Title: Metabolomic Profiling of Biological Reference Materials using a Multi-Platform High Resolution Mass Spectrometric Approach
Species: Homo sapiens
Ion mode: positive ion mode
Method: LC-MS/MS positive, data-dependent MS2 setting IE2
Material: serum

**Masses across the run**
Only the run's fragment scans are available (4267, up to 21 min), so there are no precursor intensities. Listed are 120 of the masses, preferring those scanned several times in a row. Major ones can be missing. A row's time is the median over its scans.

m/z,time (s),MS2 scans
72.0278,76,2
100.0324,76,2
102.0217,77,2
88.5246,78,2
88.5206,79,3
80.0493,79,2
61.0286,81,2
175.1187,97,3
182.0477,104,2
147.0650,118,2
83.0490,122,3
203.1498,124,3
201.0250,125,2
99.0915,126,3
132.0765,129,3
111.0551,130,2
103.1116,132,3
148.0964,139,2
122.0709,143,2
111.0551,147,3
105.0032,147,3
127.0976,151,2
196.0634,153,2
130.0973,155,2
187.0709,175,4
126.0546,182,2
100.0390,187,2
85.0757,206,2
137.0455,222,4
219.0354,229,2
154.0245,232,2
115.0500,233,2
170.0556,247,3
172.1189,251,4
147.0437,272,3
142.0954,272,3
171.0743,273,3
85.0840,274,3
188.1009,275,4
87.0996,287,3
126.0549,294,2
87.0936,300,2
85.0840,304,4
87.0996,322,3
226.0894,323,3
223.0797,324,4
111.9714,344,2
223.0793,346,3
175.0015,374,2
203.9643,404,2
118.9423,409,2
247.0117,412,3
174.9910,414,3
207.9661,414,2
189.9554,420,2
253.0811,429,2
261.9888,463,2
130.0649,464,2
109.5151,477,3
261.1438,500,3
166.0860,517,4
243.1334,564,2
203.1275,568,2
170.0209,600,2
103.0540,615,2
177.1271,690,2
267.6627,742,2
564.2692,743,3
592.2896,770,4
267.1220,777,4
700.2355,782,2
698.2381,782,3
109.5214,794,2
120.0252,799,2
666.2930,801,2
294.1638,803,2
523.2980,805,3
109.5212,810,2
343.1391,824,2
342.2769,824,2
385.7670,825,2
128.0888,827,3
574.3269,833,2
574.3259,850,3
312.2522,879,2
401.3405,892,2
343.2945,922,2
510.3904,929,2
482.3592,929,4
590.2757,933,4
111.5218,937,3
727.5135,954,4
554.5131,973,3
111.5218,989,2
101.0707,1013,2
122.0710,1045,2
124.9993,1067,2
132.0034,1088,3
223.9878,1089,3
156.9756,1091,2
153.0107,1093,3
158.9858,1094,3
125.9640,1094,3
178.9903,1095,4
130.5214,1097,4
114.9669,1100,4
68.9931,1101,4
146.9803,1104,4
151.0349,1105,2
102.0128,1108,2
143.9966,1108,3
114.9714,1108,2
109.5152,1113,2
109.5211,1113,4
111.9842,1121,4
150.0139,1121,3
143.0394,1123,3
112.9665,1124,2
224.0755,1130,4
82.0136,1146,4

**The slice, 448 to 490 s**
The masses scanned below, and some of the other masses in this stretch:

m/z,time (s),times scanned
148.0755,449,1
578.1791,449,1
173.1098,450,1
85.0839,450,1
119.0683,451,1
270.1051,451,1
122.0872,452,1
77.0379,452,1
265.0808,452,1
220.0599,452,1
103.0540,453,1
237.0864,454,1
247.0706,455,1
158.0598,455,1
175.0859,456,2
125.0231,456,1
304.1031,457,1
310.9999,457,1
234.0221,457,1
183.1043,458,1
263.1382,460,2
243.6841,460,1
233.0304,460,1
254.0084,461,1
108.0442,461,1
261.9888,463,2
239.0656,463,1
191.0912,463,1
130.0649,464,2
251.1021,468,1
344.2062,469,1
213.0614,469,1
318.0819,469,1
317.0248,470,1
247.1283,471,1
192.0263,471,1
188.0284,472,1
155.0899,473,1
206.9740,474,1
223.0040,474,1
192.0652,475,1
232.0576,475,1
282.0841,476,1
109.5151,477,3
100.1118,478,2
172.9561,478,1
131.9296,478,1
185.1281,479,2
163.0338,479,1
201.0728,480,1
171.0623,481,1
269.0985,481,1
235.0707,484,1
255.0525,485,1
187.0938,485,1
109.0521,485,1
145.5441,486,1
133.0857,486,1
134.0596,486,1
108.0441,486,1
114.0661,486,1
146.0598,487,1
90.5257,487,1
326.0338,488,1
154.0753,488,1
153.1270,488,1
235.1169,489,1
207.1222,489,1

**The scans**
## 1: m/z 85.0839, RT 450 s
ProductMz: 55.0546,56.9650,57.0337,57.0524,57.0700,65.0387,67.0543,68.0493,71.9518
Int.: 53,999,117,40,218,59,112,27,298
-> The ion is C5H10N+. The selected precursor is its M+1 isotope peak.

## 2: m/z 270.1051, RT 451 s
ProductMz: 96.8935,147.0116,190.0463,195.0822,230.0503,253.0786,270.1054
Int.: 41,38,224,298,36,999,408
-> Losses from the precursor: NH3 to 253.0786. Formula candidates: C15H16N3S+ 0.79; C14H18ClFNO+ 0.10. If right, neutral C15H15N3S, [M+H]+. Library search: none.

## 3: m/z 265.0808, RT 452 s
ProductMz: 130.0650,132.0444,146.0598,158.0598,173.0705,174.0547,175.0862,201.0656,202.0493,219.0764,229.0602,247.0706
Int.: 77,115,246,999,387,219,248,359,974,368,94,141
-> Ion C12H13N2O5+, likely [M+H]+ of C12H12N2O5; structure open. (p = 0.98). Likely class: Carboxylic acids and derivatives.
Structure candidates for C12H12N2O5 [M+H]+, most likely first:
NC(CC1(C(=O)O)C(=O)Nc2ccccc21)C(=O)O (in silico) (0.15)
other (0.85)
Fragment ions:
130.0650 = C9H8N+
132.0444 = C8H6NO+
146.0598 = C9H8NO+
158.0598 = C10H8NO+
173.0705 = C10H9N2O+ (loss of C2H4O4)
174.0547 = C10H8NO2+ (loss of C2H5NO3)
175.0862 = C10H11N2O+ (loss of C2H2O4)
201.0656 = C11H9N2O2+ (loss of CH2O2 + H2O)
202.0493 = C11H8NO3+ (loss of CH5NO2)
219.0764 = C11H11N2O3+ (loss of CH2O2)
229.0602 = C12H9N2O3+ (loss of 2 H2O)
247.0706 = C12H11N2O4+ (loss of H2O)

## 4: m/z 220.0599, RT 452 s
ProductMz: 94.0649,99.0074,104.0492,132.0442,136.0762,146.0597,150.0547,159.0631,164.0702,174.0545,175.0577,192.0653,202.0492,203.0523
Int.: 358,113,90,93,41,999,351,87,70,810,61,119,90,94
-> The ion is C11H10NO4+. (p = 1.00).
Fragment ions:
99.0074 = C4H3O3+
104.0492 = C7H6N+
132.0442 = C8H6NO+ (loss of C3H4O3)
136.0762 = C8H10NO+ (loss of C3O3)
146.0597 = C9H8NO+ (loss of C2H2O3)
150.0547 = C8H8NO2+ (loss of C3H2O2)
164.0702 = C9H10NO2+ (loss of C2O2)
174.0545 = C10H8NO2+ (loss of CH2O2)
192.0653 = C10H10NO3+ (loss of CO)
202.0492 = C11H8NO3+ (loss of H2O)

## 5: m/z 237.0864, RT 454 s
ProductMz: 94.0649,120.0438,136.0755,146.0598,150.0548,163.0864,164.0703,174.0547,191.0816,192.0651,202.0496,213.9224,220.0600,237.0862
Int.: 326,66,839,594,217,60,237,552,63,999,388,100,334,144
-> Putatively Formylkynurenine (C11H12N2O4, [M+H]+): NC(CC(=O)c1ccccc1NC=O)C(=O)O. (Organooxygen compounds).
Fragment ions:
94.0649 = C6H8N+
120.0438 = C7H6NO+ from *c1ccccc1NC=O
136.0755 = C8H10NO+
146.0598 = C9H8NO+ (loss of C2H5NO3)
150.0548 = C8H8NO2+ from *C(=O)c1ccccc1NC=O
163.0864 = C9H11N2O+ (loss of C2H2O3)
164.0703 = C9H10NO2+ from *CC(=O)c1ccccc1NC=O
174.0547 = C10H8NO2+ (loss of CH5NO2)
191.0816 = C10H11N2O2+ (loss of CH2O2)
192.0651 = C10H10NO3+ (loss of CH3NO)
202.0496 = C11H8NO3+ (loss of H2O + NH3)
220.0600 = C11H10NO4+ (loss of NH3)
237.0862 = C11H13N2O4+ precursor

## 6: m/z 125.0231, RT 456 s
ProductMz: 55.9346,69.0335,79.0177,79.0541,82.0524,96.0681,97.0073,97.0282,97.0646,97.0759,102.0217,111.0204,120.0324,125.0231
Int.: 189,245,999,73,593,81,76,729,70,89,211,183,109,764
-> The ion is C6H5O3+. May be an in-source fragment. (p = 0.92).
Fragment ions:
69.0335 = C4H5O+ (loss of C2O2)
79.0177 = C5H3O+ (loss of CH2O2)
97.0282 = C5H5O2+ (loss of CO)
125.0231 = C6H5O3+ precursor

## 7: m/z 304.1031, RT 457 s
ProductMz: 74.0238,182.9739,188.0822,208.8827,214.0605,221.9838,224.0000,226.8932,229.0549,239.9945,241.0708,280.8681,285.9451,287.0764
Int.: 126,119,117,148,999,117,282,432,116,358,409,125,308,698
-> Ion formula probably C13H14N5O4+. This scan alone may not settle the call. (p = 0.71).
Fragment ions:
74.0238 = C2H4NO2+
188.0822 = C10H10N3O+
214.0605 = C11H8N3O2+ (loss of C2H6N2O2)
241.0708 = C12H9N4O2+ (loss of CH5NO2)
287.0764 = C13H11N4O4+ (loss of NH3)

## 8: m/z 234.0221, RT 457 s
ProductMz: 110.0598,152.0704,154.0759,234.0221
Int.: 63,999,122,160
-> No formula scored well. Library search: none.

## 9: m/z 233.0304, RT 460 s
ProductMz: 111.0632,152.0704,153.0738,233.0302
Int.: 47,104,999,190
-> The ion is C8H10NO5S+. The selected precursor is its M+1 isotope peak.

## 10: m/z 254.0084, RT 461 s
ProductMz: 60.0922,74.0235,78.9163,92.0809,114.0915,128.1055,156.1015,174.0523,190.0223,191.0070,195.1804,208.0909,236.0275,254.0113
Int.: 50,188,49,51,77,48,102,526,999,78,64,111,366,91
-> The ion is C8H9NNaO5S+. This ion alone may not settle the call.

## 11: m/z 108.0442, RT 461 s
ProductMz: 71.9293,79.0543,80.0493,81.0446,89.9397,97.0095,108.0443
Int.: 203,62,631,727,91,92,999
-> The ion is C6H6NO+. May be an in-source fragment.

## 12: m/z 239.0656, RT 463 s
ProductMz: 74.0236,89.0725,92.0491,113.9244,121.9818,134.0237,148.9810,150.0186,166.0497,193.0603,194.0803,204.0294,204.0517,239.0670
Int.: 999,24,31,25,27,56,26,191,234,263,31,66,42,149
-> Ion C10H11N2O5+, likely [M+H]+ of C10H10N2O5; structure open. (p = 0.98). Likely class: Organooxygen compounds.
Structure candidates for C10H10N2O5 [M+H]+, most likely first:
2-amino-4-(2-nitrophenyl)-4-oxobutanoic acid, NC(CC(=O)c1ccccc1[N+](=O)[O-])C(=O)O (0.41)
2-amino-4-(3-nitrophenyl)-4-oxobutanoic acid, NC(CC(=O)c1cccc([N+](=O)[O-])c1)C(=O)O (0.19)
other (0.40)
Fragment ions:
74.0236 = C2H4NO2+
134.0237 = C7H4NO2+
150.0186 = C7H4NO3+ (loss of C3H7NO2)
166.0497 = C8H8NO3+ (loss of C2H3NO2)
193.0603 = C9H9N2O3+ (loss of CH2O2)
204.0294 = C10H6NO4+ (loss of H2O + NH3)
239.0670 = C10H11N2O5+ precursor

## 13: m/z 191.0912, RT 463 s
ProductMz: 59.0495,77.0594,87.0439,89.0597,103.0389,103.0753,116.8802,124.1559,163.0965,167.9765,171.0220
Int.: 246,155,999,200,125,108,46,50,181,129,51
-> The ion is C8H15O5+. (p = 0.99).
Fragment ions:
59.0495 = C3H7O+
77.0594 = C3H9O2+
87.0439 = C4H7O2+
89.0597 = C4H9O2+
103.0389 = C4H7O3+ (loss of C4H8O2)
103.0753 = C5H11O2+ (loss of C3H4O3)
163.0965 = C7H15O4+ (loss of CO)

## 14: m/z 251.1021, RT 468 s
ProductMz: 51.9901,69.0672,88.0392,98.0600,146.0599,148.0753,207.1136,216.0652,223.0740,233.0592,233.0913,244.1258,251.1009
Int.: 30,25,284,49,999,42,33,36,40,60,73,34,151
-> Ion C12H15N2O4+, likely [M+H]+ of C12H14N2O4; structure open. (p = 0.78).
Structure candidates for C12H14N2O4 [M+H]+, most likely first:
COC(=O)C(N)CC1(O)C(=O)Nc2ccccc21 (in silico) (0.10)
other (0.90)
Fragment ions:
88.0392 = C3H6NO2+
98.0600 = C5H8NO+
146.0599 = C9H8NO+
148.0753 = C9H10NO+
233.0913 = C12H13N2O3+ (loss of H2O)
251.1009 = C12H15N2O4+ precursor

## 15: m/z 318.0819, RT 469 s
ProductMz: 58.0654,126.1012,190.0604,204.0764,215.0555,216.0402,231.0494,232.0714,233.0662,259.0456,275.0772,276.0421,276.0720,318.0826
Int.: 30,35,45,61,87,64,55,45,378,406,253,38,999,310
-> Losses from the precursor: C2H2O to 276.0720, HNCO to 275.0772. No formula scored well. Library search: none.

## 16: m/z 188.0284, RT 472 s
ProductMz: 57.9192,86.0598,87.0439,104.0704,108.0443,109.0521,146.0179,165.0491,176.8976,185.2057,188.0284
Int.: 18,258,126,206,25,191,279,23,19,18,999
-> Losses from the precursor: C2H2O to 146.0179. No formula scored well. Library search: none.

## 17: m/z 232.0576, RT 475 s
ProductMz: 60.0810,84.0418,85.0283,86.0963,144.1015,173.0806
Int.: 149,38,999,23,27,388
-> Ion C10H11NNaO4+, likely [M+Na]+ of C10H11NO4; structure open. (p = 0.92). Likely class: Benzene and substituted derivatives. This ion alone may not settle the call.
Fragment ions:
85.0283 = C4H5O2+

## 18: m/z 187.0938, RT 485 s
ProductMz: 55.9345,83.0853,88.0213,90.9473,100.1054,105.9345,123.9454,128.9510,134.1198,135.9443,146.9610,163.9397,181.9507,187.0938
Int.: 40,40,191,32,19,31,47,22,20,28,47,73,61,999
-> No formula scored well. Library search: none.

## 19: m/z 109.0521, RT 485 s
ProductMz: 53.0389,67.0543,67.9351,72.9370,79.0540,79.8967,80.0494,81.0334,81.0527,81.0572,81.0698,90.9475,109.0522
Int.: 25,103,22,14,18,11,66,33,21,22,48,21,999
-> Losses from the precursor: CO to 81.0572. Fragments with one fitting formula: 81.0334 C5H5O+, 80.0494 C5H6N+, 79.0540 C6H7+, 67.0543 C5H7+, 53.0389 C4H5+. No formula scored well. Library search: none.

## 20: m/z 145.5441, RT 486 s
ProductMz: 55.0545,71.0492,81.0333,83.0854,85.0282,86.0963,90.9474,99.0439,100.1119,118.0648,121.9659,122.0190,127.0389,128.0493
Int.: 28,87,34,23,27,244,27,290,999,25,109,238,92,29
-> No formula scored well. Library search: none.

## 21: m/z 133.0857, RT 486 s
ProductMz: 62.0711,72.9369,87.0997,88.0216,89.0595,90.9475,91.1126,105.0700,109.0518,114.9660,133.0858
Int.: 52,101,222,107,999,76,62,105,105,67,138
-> The ion is C6H13O3+. May be an in-source fragment. (p = 1.00).
Fragment ions:
89.0595 = C4H9O2+ (loss of C2H4O)
133.0858 = C6H13O3+ precursor

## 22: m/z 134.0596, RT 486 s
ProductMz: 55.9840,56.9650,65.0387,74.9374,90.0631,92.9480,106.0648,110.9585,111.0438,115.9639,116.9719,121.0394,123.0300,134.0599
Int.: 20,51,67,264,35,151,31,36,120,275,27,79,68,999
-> The ion is C8H8NO+. This scan alone may not settle the call.

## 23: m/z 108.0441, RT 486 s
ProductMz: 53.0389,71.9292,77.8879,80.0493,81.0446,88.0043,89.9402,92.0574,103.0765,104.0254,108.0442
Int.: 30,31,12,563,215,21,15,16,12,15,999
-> The ion is C6H6NO+. (p = 1.00).
Structure candidates, most likely first:
Pyridine-3-carbaldehyde, O=Cc1cccnc1 as [M+H]+ (0.17)
5-(hydroxymethyl)-1H-pyrrole-2-carbaldehyde, O=Cc1ccc(CO)[nH]1 as [M+H-H2O]+ (0.05)
1,4-dihydropyridine-3-carboxylic acid, O=C(O)C1=CNC=CC1 as [M+H-H2O]+ (0.04)
3-(hydroxymethyl)-1H-pyrrole-2-carbaldehyde, O=Cc1[nH]ccc1CO as [M+H-H2O]+ (0.04)
4-(hydroxymethyl)-1H-pyrrole-3-carbaldehyde, O=Cc1c[nH]cc1CO as [M+H-H2O]+ (0.03)
other (0.67)
Fragment ions:
53.0389 = C4H5+ (loss of C2HNO)
80.0493 = C5H6N+ (loss of CO)
108.0442 = C6H6NO+ precursor

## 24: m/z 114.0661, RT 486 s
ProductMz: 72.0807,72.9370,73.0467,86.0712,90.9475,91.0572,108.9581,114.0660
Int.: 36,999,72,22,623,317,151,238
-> Ion formula probably C4H8N3O+. The call may need more than this one scan. Much of the strong signal is not assigned to this ion.

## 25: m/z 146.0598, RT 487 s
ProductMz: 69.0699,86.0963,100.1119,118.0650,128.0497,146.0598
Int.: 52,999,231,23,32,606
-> The ion is C9H8NO+. Much of the strong signal is not assigned to this ion.

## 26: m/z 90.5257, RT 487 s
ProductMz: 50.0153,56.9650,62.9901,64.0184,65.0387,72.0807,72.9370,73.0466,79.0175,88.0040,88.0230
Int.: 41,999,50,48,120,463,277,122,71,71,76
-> No formula scored well. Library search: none.

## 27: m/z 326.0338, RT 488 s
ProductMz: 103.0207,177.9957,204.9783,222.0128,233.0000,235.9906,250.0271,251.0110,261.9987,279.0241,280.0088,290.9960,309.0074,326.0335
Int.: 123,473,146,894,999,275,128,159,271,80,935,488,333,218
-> Reads as metal adduct ion. (p = 0.52)

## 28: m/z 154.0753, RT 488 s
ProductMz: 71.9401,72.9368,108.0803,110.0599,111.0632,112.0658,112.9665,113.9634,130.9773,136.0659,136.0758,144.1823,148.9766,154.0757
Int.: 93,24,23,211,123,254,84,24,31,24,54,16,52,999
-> Losses from the precursor: C2H2O to 112.0658. Fragments with one fitting formula: 110.0599 C6H8NO+. No formula scored well. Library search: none.

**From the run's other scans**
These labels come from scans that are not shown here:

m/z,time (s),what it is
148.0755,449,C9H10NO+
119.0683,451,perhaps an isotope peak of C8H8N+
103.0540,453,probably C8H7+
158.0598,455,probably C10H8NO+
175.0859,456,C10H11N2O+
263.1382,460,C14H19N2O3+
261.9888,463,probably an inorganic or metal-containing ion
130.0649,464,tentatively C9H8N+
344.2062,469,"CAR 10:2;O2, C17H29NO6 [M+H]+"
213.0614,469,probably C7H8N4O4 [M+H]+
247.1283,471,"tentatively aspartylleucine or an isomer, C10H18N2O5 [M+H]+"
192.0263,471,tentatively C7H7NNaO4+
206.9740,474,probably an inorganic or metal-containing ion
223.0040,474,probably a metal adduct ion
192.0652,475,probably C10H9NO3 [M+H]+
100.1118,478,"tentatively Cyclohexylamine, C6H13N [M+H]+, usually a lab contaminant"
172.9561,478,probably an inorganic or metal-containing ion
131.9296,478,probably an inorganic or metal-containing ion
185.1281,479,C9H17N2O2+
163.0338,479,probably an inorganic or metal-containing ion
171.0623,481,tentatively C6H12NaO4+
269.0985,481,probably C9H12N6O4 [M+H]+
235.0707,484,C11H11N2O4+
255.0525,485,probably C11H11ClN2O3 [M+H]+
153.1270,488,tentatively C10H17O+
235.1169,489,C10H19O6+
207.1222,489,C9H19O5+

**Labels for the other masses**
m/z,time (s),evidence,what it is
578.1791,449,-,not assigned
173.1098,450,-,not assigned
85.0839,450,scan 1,perhaps an isotope peak of C5H10N+
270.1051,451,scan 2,not assigned
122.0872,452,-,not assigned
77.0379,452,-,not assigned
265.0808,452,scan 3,probably C12H12N2O5 [M+H]+
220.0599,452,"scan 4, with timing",probably [M+H-NH3]+ of the molecule that gives 237.0864 (putatively Formylkynurenine)
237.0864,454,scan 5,"putatively Formylkynurenine, C11H12N2O4 [M+H]+"
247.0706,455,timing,probably [M+H-H2O]+ of the molecule that gives 265.0808 (C12H12N2O5)
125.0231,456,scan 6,probably C6H5O3+
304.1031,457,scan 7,tentatively C13H14N5O4+
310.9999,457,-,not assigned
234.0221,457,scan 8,not assigned
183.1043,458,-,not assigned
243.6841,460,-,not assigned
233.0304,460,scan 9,perhaps an isotope peak of C8H10NO5S+
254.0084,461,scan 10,probably C8H9NNaO5S+
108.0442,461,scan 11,probably C6H6NO+
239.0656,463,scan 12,probably C10H10N2O5 [M+H]+
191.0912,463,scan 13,C8H15O5+
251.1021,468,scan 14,probably C12H14N2O4 [M+H]+
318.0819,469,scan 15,not assigned
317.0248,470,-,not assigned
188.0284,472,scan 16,not assigned
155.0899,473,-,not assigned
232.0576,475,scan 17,probably C10H11NO4 [M+Na]+
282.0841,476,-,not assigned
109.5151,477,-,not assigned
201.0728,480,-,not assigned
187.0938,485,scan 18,not assigned
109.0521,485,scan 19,not assigned
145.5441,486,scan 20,not assigned
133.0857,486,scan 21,C6H13O3+
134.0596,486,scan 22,probably C8H8NO+
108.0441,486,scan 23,C6H6NO+
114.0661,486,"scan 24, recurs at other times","tentatively C4H8N3O+ (the spectrum may be mixed) (perhaps background, or a peak's tail)"
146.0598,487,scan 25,probably C9H8NO+ (the spectrum may be mixed)
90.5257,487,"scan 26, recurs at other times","not assigned (perhaps background, or a peak's tail)"
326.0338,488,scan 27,probably a metal adduct ion
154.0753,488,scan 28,not assigned

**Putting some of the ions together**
- At 452 s, 2 masses probably come from one molecule, C12H12N2O5: 265.0808 [M+H]+ and 247.0706 [M+H-H2O]+.
- At 454 s, 2 masses probably come from one molecule, putatively Formylkynurenine (C11H12N2O4): 237.0864 [M+H]+ and 220.0599 [M+H-NH3]+.